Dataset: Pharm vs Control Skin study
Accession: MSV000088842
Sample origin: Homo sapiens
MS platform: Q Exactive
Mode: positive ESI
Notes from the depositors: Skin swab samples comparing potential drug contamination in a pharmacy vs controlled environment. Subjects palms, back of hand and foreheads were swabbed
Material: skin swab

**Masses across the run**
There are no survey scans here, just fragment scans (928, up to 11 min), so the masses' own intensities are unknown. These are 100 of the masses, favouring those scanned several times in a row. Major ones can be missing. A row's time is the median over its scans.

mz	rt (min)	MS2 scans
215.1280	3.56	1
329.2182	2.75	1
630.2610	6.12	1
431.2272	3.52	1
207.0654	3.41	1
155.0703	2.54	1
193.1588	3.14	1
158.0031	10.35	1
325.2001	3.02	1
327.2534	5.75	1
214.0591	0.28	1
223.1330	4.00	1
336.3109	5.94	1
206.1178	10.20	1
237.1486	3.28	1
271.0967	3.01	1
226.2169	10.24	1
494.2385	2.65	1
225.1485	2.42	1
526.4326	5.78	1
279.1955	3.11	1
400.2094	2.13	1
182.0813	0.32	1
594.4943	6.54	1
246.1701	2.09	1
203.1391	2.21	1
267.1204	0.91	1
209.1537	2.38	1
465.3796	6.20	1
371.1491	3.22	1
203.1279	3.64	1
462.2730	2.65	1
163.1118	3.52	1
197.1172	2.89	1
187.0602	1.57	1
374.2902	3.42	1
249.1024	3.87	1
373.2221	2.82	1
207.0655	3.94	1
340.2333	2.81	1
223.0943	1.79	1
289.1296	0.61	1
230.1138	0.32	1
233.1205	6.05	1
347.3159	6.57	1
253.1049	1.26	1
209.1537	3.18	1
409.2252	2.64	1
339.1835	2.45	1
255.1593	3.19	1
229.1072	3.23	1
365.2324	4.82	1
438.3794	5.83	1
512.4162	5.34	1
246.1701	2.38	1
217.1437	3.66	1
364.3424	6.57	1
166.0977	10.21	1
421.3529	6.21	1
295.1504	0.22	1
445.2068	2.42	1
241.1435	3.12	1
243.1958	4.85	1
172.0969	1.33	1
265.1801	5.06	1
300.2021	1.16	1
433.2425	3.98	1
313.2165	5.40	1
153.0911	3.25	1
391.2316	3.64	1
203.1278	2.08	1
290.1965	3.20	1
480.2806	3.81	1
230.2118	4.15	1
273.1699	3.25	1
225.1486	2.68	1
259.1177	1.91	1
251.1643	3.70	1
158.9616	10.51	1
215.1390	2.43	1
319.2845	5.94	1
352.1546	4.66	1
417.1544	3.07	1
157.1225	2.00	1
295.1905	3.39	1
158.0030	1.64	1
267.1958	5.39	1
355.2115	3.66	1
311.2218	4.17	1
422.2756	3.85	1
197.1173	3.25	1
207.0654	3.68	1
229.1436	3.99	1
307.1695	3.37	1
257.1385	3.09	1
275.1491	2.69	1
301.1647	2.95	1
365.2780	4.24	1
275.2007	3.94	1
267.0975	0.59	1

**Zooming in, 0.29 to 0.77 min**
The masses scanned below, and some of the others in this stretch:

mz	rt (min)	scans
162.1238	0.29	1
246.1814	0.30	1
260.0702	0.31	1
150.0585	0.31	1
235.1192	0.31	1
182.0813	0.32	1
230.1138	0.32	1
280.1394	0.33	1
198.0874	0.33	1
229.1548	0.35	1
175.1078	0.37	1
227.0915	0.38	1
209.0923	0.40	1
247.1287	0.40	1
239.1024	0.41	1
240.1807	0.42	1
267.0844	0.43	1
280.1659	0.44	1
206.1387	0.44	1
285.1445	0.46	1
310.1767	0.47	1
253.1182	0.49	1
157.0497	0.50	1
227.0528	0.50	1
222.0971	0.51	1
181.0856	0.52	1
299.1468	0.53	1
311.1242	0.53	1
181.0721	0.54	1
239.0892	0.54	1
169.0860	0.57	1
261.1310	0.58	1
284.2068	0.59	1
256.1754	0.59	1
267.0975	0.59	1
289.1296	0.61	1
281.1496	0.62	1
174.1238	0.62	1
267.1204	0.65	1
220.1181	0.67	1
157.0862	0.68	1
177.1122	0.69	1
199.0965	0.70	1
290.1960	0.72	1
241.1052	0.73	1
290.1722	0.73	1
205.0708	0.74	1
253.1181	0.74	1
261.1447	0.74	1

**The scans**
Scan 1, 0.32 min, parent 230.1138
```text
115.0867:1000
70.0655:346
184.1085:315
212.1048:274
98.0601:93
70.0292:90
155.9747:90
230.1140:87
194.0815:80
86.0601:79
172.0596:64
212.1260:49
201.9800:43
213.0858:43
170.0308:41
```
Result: Composition C9H16N3O4+; not identified further. Confidence 0.98. Likely class: Carboxylic acids and derivatives.

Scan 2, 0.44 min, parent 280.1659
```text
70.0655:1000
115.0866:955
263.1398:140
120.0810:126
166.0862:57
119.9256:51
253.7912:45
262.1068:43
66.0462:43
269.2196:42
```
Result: Ion C14H22N3O3+, likely [M+H]+ of C14H21N3O3; structure open. Confidence 0.99. Likely class: Carboxylic acids and derivatives.
Possible structures for C14H21N3O3 [M+H]+ (probability):
  2-[[(2R)-2,5-diaminopentanoyl]amino]-3-phenylpropanoic acid, NCCCC(N)C(=O)NC(Cc1ccccc1)C(=O)O (in silico) (0.16)
  other (0.84)

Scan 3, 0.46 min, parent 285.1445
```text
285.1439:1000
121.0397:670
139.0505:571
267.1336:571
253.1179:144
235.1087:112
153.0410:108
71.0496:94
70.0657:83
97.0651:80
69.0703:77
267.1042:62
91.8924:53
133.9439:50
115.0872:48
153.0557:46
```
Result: Composition C13H21N2O5+; not identified further. Confidence 0.90.

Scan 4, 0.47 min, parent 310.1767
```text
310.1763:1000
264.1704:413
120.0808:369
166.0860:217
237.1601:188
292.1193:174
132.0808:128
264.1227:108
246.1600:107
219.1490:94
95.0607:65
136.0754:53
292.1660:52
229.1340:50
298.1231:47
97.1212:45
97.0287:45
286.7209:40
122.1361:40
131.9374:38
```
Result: Ion C15H24N3O4+, likely [M+H]+ of C15H23N3O4; structure open. Confidence 0.86. Likely class: Carboxylic acids and derivatives.

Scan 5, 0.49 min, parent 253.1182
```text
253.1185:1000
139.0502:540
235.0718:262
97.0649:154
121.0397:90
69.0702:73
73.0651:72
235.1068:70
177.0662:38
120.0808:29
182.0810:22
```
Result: Ion C12H17N2O4+, likely [M+H]+ of C12H16N2O4; structure open. Confidence 0.95.

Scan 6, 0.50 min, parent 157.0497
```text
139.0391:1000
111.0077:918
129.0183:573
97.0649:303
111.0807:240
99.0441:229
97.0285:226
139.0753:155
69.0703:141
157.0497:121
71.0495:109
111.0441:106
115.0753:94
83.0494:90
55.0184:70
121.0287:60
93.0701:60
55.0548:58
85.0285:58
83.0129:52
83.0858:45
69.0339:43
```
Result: Composition C7H9O4+; not identified further. Confidence 1.00.

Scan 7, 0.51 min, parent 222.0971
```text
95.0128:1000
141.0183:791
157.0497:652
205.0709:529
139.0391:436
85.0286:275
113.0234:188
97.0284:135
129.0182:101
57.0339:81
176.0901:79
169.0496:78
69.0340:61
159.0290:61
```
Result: Ion C8H16NO6+, likely [M+NH4]+ of C8H12O6; structure open. Confidence 0.98.

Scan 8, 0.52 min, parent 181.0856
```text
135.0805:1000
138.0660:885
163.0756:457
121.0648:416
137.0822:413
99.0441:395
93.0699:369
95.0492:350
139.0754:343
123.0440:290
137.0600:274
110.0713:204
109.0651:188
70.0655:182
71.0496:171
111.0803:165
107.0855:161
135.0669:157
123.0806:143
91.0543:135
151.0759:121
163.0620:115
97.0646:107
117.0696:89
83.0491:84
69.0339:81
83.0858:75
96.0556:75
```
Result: Precursor loses H2O to 163.0756, C2H2O to 139.0754, CH2O2 to 135.0805, C2H4O2 to 121.0648. Low-mass fragments fit 138.0660 C6H8N3O+, 135.0805 C9H11O+, 121.0648 C8H9O+, 99.0441 C5H7O2+, 93.0699 C7H9+.

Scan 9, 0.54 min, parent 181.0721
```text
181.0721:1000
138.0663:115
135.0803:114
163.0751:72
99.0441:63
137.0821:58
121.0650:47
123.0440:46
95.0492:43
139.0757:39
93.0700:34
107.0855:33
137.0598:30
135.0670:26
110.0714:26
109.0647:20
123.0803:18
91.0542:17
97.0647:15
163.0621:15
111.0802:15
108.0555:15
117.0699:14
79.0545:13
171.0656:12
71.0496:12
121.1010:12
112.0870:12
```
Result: Precursor loses H2O to 163.0621, HNCO to 138.0663, CO2 to 137.0821, CH2O2 to 135.0670. Ion C7H9N4O2+, likely [M+H]+ of C7H8N4O2; structure open.

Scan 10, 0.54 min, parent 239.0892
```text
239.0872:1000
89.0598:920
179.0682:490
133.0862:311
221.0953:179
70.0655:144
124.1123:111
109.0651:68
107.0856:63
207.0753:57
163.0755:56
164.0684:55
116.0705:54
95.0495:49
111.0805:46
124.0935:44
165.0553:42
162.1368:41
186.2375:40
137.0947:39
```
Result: Precursor loses C2H4O2 to 179.0682. Low-mass fragments fit 133.0862 C6H13O3+, 109.0651 C7H9O+, 107.0856 C8H11+, 89.0598 C4H9O2+, 70.0655 C4H8N+. Commonly read as 133.0862 (polyethylene glycol unit), 89.0598 (polyethylene glycol unit), 70.0655 (proline immonium), though other structures fit.

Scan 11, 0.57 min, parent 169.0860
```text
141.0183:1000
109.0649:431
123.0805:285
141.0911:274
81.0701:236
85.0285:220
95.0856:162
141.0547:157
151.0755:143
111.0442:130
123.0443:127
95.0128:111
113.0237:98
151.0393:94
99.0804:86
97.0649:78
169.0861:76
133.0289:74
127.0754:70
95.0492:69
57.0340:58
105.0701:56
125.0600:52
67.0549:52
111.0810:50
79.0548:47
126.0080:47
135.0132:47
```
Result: Precursor loses CO to 141.0911, CH2O2 to 123.0805, C2H4O2 to 109.0649, C2H2O3 to 95.0856. Composition C9H13O3+; not identified further. Confidence 0.99.

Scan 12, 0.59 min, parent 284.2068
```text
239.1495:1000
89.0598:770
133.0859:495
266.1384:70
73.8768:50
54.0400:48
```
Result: Precursor loses C2H7N to 239.1495. [M+NH4]+ of C12H26O6; best candidate, uncertain: 3,6,9,12,15-Pentaoxaheptadecan-1-ol, CCOCCOCCOCCOCCOCCO. Confidence 0.53. Likely class: Organooxygen compounds.
Possible structures for C12H26O6 [M+NH4]+ (probability):
  3,6,9,12,15-Pentaoxaheptadecan-1-ol, CCOCCOCCOCCOCCOCCO (0.53)
  other (0.47)

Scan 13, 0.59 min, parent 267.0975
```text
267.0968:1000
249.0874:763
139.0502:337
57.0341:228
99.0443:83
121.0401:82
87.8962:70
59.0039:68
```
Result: Tentative composition C12H15N2O5+. Confidence 0.55.

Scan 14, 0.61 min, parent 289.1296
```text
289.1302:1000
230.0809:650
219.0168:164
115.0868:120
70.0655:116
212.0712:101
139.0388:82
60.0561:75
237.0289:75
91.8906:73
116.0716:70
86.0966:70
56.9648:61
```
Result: Tentative composition C14H17N4O3+. Confidence 0.61.
Possible structures for C14H16N4O3 [M+H]+ (probability):
  CCn1cc(C(=O)N=C(N)N)c(=O)c2cc(OC)ccc21 (0.12)
  other (0.88)

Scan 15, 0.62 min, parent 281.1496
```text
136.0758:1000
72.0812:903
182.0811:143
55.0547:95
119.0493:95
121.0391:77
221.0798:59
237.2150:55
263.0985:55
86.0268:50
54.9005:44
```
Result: Likely Val-Tyr, CC(C)C(N)C(=O)NC(Cc1ccc(O)cc1)C(=O)O or a close isomer (C14H20N2O4, [M+H]+). Confidence 0.86. Likely class: Carboxylic acids and derivatives.

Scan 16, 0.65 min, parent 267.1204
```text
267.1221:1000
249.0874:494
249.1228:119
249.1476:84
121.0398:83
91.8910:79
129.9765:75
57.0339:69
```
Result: Tentative composition C12H20NaO5+. This ion alone may not settle the call.

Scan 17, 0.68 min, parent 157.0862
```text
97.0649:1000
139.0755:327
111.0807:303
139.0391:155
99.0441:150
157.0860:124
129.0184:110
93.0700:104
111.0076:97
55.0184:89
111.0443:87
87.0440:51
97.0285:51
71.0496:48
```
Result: Composition C8H13O3+; not identified further. Confidence 1.00.

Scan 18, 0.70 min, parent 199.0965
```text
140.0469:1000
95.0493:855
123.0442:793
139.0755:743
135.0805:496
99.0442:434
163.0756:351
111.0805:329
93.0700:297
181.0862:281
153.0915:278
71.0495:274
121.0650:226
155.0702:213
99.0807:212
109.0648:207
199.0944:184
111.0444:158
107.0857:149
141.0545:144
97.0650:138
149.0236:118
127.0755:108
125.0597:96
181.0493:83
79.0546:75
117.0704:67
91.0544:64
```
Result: Precursor loses H2O to 181.0862, 2 H2O to 163.0756, C2H4O2 to 139.0755, CH2O2 + H2O to 135.0805. Ion C10H15O4+, likely [M+H]+ of C10H14O4; structure open. A better scan would help confirm this. Confidence 0.81.

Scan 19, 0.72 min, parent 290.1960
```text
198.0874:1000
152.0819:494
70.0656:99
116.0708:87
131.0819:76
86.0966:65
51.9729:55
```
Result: Low-mass fragments fit 152.0819 C7H10N3O+, 116.0708 C5H10NO2+, 86.0966 C5H12N+, 70.0656 C4H8N+.

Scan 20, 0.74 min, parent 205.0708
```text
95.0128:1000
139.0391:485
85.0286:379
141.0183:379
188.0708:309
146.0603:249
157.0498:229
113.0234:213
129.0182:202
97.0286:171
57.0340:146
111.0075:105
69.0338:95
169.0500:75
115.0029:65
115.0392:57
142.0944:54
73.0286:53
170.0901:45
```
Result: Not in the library, but it fragments like ascorbic acid (OCC(O)c1oc(O)c(O)c1O) offset by +28.0313 = +C2H4. So [M+H]+ of C8H12O6. The formula is firmer than the structure.

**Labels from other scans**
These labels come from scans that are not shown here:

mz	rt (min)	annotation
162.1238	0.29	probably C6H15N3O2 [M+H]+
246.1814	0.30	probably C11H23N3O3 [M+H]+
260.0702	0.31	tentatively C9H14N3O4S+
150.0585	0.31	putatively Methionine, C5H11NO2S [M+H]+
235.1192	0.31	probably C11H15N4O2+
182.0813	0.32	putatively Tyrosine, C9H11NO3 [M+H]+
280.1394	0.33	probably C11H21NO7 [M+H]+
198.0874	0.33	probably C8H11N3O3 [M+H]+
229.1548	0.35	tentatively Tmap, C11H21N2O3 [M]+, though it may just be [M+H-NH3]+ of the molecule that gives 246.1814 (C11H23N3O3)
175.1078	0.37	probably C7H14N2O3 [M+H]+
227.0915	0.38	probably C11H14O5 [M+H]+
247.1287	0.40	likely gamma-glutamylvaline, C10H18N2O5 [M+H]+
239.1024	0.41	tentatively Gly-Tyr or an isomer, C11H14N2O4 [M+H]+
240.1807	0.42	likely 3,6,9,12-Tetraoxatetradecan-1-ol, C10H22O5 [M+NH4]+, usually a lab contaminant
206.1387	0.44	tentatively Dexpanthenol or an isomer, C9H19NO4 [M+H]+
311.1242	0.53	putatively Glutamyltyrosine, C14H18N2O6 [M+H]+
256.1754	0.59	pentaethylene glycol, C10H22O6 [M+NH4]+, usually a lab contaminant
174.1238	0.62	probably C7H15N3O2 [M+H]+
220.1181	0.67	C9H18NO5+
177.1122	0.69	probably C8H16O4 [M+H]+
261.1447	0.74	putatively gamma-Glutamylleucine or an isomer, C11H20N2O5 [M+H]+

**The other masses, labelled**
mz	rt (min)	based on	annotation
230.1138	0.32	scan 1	C9H16N3O4+
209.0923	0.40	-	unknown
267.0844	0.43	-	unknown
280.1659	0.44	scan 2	probably C14H21N3O3 [M+H]+
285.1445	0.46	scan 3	C13H21N2O5+
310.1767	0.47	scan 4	probably C15H23N3O4 [M+H]+
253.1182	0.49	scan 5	probably C12H16N2O4 [M+H]+
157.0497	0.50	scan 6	C7H9O4+
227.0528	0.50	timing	probably [M+Na]+ of the molecule that gives 222.0971 (C8H12O6)
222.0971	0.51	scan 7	probably C8H12O6 [M+NH4]+
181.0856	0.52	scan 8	unknown
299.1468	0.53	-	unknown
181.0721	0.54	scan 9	probably C7H8N4O2 [M+H]+
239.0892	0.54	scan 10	unknown
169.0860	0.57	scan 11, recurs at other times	C9H13O3+ (perhaps background, or a peak's tail)
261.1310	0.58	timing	probably [M+Na]+ of the molecule that gives 256.1754 (pentaethylene glycol), usually a lab contaminant
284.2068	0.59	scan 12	tentatively 3,6,9,12,15-Pentaoxaheptadecan-1-ol, C12H26O6 [M+NH4]+, usually a lab contaminant
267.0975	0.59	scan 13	tentatively C12H15N2O5+
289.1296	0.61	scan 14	tentatively C14H17N4O3+
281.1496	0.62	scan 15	likely Val-Tyr or an isomer, C14H20N2O4 [M+H]+
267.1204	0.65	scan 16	tentatively C12H20NaO5+
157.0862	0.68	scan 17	C8H13O3+
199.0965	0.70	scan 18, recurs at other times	probably C10H14O4 [M+H]+ (perhaps background, or a peak's tail)
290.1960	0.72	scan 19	unknown
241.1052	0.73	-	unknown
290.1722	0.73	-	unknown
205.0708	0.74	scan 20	probably C8H12O6 [M+H]+
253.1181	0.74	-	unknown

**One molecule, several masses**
- At 0.51 min, 2 masses probably come from one molecule, C8H12O6: 222.0971 [M+NH4]+ and 227.0528 [M+Na]+.
- At 0.59 min, 2 masses probably come from one molecule, pentaethylene glycol (C10H22O6), usually a lab contaminant: 256.1754 [M+NH4]+ and 261.1310 [M+Na]+.